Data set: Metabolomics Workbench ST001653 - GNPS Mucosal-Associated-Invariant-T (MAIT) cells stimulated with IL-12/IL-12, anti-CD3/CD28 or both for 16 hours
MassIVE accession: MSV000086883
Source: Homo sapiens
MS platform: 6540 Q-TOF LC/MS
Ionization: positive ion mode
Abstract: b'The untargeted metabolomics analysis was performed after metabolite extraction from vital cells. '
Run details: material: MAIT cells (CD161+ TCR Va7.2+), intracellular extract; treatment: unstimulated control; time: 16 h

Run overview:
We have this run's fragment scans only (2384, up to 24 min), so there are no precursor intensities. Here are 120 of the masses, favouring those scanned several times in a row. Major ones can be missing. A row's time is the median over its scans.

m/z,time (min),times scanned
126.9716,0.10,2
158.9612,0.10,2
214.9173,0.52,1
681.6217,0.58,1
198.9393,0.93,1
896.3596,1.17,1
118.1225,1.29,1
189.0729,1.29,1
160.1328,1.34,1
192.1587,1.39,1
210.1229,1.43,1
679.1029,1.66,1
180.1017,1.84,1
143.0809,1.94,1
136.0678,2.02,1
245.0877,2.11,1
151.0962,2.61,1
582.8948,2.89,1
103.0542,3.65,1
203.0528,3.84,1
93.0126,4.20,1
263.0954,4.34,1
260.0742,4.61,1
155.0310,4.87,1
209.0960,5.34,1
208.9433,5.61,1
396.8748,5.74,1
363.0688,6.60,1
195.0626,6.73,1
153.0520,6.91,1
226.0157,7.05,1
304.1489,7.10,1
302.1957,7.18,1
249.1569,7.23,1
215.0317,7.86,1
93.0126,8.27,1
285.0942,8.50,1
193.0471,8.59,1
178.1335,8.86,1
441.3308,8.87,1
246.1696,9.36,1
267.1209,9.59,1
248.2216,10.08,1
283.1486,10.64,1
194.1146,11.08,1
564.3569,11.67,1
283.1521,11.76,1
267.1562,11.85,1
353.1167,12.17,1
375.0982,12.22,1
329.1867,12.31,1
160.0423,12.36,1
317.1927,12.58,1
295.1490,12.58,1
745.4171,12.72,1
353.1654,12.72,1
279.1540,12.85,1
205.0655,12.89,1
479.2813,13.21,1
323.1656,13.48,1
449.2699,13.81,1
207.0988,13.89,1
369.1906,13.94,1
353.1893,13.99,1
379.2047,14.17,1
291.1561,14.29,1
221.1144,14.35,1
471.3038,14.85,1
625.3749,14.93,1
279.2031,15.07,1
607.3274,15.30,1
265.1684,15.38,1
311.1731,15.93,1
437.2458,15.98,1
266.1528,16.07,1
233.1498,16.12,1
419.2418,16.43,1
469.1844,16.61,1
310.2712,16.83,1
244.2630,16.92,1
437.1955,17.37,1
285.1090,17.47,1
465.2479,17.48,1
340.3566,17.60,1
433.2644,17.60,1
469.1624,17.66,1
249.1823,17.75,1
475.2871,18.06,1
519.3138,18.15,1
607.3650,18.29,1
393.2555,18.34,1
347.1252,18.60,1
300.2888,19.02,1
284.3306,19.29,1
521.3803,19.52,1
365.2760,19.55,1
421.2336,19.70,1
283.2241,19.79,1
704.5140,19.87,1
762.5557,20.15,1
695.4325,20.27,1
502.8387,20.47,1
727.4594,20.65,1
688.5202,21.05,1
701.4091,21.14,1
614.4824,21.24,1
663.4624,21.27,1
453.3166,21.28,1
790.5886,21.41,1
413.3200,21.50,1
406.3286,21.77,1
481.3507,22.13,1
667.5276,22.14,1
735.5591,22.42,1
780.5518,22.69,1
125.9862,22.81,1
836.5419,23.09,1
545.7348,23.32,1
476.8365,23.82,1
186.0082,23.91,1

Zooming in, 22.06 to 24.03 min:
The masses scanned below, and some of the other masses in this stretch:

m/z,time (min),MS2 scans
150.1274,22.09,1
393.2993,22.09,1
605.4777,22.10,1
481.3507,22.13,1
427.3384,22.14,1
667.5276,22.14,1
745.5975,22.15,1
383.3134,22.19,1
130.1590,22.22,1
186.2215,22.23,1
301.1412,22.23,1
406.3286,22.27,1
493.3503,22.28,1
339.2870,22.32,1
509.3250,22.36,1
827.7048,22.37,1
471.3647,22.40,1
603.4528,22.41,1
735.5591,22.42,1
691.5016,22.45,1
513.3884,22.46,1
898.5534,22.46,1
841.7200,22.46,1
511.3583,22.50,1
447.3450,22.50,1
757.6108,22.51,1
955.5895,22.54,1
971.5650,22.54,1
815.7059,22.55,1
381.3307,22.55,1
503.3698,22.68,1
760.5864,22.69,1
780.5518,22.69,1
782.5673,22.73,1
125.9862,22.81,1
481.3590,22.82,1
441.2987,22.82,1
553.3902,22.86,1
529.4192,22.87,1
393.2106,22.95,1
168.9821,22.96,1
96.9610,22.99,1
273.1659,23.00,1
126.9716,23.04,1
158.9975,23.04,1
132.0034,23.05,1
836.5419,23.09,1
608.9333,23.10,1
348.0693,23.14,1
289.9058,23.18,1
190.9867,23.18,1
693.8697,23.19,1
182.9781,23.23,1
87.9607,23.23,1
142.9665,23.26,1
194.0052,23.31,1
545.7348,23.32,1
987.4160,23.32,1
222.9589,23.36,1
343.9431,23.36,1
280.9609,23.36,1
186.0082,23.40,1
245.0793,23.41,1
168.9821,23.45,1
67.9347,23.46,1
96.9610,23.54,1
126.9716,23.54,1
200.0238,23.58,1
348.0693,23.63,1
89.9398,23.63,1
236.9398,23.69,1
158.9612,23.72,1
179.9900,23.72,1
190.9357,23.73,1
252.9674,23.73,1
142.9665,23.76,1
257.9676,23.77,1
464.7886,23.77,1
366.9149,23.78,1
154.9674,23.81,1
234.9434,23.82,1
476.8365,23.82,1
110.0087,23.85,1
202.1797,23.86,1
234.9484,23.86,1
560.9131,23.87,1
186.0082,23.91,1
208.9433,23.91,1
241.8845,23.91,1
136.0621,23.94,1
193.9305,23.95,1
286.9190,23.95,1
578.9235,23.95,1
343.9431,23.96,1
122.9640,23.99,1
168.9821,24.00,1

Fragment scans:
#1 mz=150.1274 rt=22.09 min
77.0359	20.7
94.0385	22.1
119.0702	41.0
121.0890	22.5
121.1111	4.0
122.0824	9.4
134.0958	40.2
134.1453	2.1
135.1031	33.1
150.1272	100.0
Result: Ion formula C10H16N+; adduct and structure open. (p = 0.95)

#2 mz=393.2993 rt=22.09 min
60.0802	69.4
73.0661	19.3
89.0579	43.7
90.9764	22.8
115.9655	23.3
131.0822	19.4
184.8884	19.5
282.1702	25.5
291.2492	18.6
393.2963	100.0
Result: By mass alone: 60.0802 C3H10N+.

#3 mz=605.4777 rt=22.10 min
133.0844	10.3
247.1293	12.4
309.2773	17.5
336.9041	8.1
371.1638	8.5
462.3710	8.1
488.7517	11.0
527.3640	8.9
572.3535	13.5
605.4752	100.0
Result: Tentative composition C37H65O6+.

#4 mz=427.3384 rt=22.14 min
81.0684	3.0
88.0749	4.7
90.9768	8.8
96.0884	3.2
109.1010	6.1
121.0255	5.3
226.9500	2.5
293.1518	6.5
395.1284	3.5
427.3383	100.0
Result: By mass alone: 109.1010 C8H13+, 88.0749 C4H10NO+.

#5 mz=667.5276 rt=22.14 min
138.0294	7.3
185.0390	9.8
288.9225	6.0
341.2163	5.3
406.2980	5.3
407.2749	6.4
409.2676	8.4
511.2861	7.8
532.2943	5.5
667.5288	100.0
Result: By mass alone: 138.0294 C5H4N3O2+.

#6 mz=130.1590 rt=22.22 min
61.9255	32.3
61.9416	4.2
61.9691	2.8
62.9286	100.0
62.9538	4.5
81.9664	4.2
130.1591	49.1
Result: Ion formula C8H20N+; adduct and structure open. Much of the strong signal is not assigned to this ion.

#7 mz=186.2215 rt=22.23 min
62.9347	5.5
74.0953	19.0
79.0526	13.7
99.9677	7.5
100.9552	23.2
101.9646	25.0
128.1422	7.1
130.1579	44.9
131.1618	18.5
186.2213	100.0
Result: Ion formula C12H28N+; adduct and structure open. This scan alone may not settle the call.

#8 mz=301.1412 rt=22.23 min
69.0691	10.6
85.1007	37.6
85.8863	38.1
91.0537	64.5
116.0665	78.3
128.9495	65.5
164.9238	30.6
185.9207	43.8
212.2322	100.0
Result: By mass alone: 91.0537 C7H7+, 85.1007 C6H13+, 69.0691 C5H9+. Possible markers: 91.0537 (benzyl or tropylium).

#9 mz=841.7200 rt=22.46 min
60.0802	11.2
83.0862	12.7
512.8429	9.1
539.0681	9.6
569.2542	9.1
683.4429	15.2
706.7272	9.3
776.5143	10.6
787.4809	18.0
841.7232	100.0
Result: By mass alone: 83.0862 C6H11+, 60.0802 C3H10N+.

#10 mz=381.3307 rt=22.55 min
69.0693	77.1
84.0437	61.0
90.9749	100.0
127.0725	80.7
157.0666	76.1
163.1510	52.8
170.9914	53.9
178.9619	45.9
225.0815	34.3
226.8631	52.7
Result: By mass alone: 84.0437 C4H6NO+, 69.0693 C5H9+. Possible markers: 84.0437 (glutamate or glutamine fragment).

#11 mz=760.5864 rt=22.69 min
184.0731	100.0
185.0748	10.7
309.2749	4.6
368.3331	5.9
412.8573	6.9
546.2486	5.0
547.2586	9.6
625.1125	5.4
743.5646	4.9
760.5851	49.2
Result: [M+H]+ of PC 34:1, C42H82NO8P (rule-based lipid annotation).

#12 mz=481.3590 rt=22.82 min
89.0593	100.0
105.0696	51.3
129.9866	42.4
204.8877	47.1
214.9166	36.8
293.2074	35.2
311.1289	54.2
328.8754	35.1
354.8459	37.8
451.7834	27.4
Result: By mass alone: 105.0696 C8H9+, 89.0593 C4H9O2+. Possible markers: 89.0593 (polyethylene glycol unit).

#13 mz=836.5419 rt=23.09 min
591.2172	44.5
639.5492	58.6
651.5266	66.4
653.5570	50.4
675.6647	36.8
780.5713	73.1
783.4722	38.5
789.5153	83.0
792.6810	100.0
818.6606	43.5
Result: Tentative composition C46H79NO10P+. Much of the strong signal is not assigned to this ion.

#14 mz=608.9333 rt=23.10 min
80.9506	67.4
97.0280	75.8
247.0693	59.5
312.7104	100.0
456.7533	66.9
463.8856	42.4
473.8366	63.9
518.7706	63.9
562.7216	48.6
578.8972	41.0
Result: Likely inorganic or metal-containing ion. (p = 0.65)

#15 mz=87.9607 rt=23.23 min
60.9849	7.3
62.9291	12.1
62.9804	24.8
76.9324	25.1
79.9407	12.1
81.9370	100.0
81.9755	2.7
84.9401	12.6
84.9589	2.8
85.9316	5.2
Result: Likely inorganic or metal-containing ion. (p = 0.65)

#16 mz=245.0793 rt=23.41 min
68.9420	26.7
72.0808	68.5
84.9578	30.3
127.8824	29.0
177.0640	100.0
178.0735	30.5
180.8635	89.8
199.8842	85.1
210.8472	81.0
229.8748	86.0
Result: By mass alone: 72.0808 C4H10N+.

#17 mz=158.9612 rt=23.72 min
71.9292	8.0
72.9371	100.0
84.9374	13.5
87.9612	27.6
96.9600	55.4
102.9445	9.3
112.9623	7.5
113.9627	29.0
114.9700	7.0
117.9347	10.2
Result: Likely inorganic or metal-containing ion. (p = 0.80)

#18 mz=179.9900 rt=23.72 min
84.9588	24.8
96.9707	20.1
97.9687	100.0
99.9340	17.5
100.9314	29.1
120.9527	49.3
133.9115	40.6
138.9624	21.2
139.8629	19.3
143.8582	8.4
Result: Likely inorganic or metal-containing ion. (p = 0.65)

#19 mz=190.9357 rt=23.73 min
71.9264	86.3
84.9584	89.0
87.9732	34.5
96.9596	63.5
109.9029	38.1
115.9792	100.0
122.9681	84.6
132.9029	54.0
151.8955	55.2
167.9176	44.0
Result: Likely inorganic or metal-containing ion. (p = 0.65)

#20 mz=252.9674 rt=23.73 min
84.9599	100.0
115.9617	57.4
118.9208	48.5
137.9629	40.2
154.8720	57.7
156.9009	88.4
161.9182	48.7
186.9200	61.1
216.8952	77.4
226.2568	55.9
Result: Likely inorganic or metal-containing ion. (p = 0.65)

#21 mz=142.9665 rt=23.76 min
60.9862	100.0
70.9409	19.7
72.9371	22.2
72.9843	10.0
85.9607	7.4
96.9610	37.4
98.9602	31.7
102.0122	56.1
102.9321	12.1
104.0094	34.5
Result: Likely inorganic or metal-containing ion. (p = 0.80)

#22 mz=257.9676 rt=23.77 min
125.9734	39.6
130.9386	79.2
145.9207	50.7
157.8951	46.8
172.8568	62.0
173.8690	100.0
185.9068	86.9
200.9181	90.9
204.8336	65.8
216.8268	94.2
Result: Likely inorganic or metal-containing ion. (p = 0.65)

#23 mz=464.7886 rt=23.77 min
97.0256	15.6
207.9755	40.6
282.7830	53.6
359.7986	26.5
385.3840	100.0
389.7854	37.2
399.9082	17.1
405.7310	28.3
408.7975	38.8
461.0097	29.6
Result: Likely inorganic or metal-containing ion. (p = 0.65)

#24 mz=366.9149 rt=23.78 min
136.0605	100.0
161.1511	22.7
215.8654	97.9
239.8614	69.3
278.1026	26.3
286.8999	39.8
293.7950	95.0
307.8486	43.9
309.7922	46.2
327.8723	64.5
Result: Likely inorganic or metal-containing ion. (p = 0.65)

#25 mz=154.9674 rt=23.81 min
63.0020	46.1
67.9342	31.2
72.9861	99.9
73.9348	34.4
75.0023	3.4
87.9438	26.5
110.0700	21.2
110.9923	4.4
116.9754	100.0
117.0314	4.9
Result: Likely inorganic or metal-containing ion. (p = 0.80)

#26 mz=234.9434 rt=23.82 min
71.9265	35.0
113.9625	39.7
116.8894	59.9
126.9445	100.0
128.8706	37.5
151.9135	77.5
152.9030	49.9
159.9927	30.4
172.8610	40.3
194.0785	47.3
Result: Likely inorganic or metal-containing ion. (p = 0.65)

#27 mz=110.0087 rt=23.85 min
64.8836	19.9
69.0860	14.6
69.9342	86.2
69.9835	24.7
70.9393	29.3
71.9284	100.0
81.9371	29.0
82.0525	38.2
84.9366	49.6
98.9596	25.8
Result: Likely inorganic or metal-containing ion. (p = 0.65)

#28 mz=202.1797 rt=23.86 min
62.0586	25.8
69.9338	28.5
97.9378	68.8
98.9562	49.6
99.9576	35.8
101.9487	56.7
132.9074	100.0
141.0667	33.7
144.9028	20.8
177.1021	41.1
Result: Ion formula C11H24NO2+; adduct and structure open. This scan alone may not settle the call. Much of the strong signal is not assigned to this ion.

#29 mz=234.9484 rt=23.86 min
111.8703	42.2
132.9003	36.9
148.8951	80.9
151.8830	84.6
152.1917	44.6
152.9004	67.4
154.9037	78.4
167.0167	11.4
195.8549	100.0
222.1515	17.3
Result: Likely inorganic or metal-containing ion. (p = 0.65)

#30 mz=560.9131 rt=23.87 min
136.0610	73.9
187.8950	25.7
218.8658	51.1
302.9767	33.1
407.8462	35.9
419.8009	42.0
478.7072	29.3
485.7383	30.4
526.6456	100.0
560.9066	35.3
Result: Likely inorganic or metal-containing ion. (p = 0.65)

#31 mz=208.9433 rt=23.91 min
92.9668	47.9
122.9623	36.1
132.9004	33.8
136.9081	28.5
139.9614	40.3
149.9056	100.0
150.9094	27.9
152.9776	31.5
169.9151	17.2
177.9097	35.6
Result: Likely inorganic or metal-containing ion. (p = 0.65)

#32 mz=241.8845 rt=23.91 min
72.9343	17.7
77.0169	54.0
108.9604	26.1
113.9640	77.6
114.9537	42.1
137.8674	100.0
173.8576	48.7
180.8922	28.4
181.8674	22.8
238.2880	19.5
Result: Likely inorganic or metal-containing ion. (p = 0.65)

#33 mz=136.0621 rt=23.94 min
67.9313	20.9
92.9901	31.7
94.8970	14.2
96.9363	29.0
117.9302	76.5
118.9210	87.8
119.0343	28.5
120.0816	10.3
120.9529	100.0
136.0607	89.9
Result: Tentative composition C5H6N5+. This scan alone may not settle the call. Much of the strong signal is not assigned to this ion.

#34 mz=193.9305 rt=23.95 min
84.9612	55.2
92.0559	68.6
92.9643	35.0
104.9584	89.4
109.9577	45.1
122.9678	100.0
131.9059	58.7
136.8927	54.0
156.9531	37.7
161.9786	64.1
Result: Likely inorganic or metal-containing ion. (p = 0.65)

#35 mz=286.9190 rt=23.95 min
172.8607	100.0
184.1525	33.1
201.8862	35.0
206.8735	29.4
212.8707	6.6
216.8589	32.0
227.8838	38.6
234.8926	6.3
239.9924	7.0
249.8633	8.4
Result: Likely inorganic or metal-containing ion. (p = 0.65)

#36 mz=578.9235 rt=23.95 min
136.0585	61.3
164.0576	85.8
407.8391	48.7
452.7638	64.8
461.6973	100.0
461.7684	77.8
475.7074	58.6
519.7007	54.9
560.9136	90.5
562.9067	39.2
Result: Likely inorganic or metal-containing ion. (p = 0.65)

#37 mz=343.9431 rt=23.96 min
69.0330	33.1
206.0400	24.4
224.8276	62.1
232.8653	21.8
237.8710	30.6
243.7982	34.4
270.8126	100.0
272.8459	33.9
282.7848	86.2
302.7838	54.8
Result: Likely inorganic or metal-containing ion. (p = 0.65)

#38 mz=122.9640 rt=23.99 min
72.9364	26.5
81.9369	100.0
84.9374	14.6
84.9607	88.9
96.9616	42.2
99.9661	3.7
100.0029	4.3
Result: Likely inorganic or metal-containing ion. (p = 0.80)

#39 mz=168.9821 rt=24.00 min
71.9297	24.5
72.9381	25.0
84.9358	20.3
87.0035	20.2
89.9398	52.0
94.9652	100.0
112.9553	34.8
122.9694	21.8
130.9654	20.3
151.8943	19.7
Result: Likely inorganic or metal-containing ion. (p = 0.65)

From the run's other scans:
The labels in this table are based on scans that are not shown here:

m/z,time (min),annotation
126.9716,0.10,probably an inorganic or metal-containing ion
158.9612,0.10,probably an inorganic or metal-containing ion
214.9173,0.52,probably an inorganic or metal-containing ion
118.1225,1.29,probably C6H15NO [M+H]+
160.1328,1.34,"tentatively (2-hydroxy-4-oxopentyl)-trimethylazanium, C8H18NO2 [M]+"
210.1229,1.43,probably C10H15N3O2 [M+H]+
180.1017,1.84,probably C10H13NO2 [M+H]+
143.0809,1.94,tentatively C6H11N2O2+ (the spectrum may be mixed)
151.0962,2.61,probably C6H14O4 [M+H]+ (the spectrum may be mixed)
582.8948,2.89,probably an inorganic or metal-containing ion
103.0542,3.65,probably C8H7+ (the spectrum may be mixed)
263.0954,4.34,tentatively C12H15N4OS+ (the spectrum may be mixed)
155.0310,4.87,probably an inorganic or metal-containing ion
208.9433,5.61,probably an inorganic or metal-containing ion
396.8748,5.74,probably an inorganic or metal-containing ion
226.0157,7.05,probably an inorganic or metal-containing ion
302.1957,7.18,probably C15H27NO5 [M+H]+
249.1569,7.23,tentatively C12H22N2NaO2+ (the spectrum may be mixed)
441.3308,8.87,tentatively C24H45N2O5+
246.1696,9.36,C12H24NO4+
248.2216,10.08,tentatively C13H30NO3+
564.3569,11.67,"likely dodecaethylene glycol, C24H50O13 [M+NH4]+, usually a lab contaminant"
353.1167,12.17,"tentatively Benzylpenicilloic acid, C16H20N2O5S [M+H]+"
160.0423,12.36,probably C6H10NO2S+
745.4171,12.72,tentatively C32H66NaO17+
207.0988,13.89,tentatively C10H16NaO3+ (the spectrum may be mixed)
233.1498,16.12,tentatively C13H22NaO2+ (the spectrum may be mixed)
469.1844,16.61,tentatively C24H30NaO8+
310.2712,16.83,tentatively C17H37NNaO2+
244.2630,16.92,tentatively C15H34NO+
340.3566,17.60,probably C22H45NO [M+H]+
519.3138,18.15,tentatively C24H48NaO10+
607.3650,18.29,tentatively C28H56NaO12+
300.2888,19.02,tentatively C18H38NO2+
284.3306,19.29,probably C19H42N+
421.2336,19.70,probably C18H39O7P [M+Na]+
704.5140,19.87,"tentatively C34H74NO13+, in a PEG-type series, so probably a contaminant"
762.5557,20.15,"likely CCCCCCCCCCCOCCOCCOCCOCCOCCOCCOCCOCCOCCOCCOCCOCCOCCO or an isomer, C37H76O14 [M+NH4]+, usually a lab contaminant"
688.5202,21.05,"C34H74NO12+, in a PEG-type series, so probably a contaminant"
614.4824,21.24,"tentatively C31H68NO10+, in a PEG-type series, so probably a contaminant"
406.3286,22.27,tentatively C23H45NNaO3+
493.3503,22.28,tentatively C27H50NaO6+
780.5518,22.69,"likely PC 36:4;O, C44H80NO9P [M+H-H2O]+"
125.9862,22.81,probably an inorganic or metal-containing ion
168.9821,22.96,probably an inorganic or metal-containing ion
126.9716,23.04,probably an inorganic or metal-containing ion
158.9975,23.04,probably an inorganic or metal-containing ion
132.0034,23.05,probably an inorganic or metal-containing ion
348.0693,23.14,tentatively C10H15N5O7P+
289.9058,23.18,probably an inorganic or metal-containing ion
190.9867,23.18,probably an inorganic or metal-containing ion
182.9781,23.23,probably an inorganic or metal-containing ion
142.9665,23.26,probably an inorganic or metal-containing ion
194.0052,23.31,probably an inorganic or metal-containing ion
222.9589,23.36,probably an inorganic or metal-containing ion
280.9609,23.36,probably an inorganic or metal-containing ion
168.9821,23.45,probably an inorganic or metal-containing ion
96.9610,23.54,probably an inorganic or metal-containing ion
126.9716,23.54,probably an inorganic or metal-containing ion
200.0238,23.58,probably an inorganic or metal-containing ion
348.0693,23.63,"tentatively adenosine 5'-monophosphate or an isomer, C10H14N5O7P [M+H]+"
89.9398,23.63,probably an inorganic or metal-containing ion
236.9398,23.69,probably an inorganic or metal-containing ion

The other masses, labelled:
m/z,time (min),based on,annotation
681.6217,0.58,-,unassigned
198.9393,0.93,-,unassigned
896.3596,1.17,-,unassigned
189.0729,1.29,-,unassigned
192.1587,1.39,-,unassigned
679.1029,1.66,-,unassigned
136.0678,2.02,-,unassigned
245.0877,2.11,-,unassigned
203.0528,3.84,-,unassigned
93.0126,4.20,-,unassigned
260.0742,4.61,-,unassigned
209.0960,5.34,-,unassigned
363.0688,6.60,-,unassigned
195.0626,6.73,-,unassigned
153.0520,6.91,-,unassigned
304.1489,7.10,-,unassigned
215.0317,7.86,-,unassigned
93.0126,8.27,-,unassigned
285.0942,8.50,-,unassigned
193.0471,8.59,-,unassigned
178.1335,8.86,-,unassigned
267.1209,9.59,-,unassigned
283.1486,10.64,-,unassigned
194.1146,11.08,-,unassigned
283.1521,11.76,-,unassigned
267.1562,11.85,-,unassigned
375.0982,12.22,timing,probably [M+Na]+ of the molecule that gives 353.1167 (tentatively Benzylpenicilloic acid)
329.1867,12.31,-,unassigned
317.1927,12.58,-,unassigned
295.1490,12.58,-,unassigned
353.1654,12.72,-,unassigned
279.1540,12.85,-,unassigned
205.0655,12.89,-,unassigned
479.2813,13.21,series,"likely a PEG-type polymer or detergent, in a series 44.026 Da apart in neutral mass"
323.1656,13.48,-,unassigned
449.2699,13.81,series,"likely a PEG-type polymer or detergent, in a series 44.026 Da apart in neutral mass"
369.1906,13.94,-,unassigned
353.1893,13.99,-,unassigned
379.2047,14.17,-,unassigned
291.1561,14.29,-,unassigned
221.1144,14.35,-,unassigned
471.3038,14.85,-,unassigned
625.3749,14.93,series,"likely a PEG-type polymer or detergent, in a series 44.026 Da apart in neutral mass"
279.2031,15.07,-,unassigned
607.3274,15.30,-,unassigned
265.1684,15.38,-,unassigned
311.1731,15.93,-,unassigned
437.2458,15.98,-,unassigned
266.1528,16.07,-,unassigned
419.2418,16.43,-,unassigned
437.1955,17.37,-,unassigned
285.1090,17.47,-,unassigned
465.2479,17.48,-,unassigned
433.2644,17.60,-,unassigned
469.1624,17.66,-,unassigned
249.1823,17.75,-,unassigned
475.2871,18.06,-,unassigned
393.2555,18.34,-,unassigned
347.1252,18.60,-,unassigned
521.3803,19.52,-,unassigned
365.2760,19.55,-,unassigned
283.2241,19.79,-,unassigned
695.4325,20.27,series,"likely a PEG-type polymer or detergent, in a series 44.026 Da apart in neutral mass"
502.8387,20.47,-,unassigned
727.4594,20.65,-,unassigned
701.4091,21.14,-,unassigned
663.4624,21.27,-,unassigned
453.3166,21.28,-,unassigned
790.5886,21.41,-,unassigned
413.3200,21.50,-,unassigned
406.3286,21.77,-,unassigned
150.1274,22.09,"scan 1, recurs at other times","C10H16N+ (perhaps background, or a peak's tail)"
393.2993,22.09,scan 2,unassigned
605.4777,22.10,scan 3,tentatively C37H65O6+
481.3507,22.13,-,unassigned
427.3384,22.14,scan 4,unassigned
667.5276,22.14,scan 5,unassigned
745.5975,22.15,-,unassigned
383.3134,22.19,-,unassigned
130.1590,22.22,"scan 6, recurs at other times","probably C8H20N+ (the spectrum may be mixed) (perhaps background, or a peak's tail)"
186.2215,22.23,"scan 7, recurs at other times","probably C12H28N+ (perhaps background, or a peak's tail)"
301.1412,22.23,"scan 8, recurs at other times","unassigned (perhaps background, or a peak's tail)"
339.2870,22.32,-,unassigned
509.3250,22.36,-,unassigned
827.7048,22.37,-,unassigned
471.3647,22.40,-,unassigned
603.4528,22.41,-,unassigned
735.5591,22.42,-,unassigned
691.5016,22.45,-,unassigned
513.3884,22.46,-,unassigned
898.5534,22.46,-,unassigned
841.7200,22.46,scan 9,unassigned
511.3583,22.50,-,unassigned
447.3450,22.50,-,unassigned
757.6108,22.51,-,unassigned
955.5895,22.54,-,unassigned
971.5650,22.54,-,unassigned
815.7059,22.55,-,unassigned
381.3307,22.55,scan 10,unassigned
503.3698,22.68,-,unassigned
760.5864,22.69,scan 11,"PC 34:1, C42H82NO8P [M+H]+"
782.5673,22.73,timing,probably [M+Na]+ of the molecule that gives 760.5864 (PC 34:1)
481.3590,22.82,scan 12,unassigned
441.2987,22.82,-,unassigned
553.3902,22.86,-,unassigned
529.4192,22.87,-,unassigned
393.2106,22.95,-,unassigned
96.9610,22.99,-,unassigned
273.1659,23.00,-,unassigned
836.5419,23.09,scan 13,tentatively C46H79NO10P+ (the spectrum may be mixed)
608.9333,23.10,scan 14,probably an inorganic or metal-containing ion
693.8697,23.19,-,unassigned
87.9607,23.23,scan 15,probably an inorganic or metal-containing ion
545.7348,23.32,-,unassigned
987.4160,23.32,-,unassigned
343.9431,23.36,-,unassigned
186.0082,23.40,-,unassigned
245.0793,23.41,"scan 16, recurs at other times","unassigned (perhaps background, or a peak's tail)"
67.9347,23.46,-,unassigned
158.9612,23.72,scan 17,probably an inorganic or metal-containing ion
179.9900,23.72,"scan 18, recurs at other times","probably an inorganic or metal-containing ion (perhaps background, or a peak's tail)"
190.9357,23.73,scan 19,probably an inorganic or metal-containing ion
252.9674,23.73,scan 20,probably an inorganic or metal-containing ion
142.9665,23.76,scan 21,probably an inorganic or metal-containing ion
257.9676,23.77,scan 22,probably an inorganic or metal-containing ion
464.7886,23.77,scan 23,probably an inorganic or metal-containing ion
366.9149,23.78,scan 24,probably an inorganic or metal-containing ion
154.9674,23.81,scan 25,probably an inorganic or metal-containing ion
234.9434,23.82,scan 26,probably an inorganic or metal-containing ion
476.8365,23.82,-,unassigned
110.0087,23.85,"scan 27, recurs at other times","probably an inorganic or metal-containing ion (perhaps background, or a peak's tail)"
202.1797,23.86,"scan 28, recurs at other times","probably C11H24NO2+ (the spectrum may be mixed) (perhaps background, or a peak's tail)"
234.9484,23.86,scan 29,probably an inorganic or metal-containing ion
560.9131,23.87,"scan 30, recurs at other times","probably an inorganic or metal-containing ion (perhaps background, or a peak's tail)"
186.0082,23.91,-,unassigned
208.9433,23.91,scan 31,probably an inorganic or metal-containing ion
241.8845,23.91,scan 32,probably an inorganic or metal-containing ion
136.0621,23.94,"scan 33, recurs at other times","tentatively C5H6N5+ (the spectrum may be mixed) (perhaps background, or a peak's tail)"
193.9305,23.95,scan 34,probably an inorganic or metal-containing ion
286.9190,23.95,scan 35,probably an inorganic or metal-containing ion
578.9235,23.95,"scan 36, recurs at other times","probably an inorganic or metal-containing ion (perhaps background, or a peak's tail)"
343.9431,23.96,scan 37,probably an inorganic or metal-containing ion
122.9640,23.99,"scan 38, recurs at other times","probably an inorganic or metal-containing ion (perhaps background, or a peak's tail)"
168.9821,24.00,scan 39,probably an inorganic or metal-containing ion

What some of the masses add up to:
- At 12.17 min, 2 masses probably come from one molecule, tentatively Benzylpenicilloic acid (C16H20N2O5S): 353.1167 [M+H]+ and 375.0982 [M+Na]+.
- At 22.69 min, 2 masses probably come from one molecule, PC 34:1 (C42H82NO8P): 760.5864 [M+H]+ and 782.5673 [M+Na]+.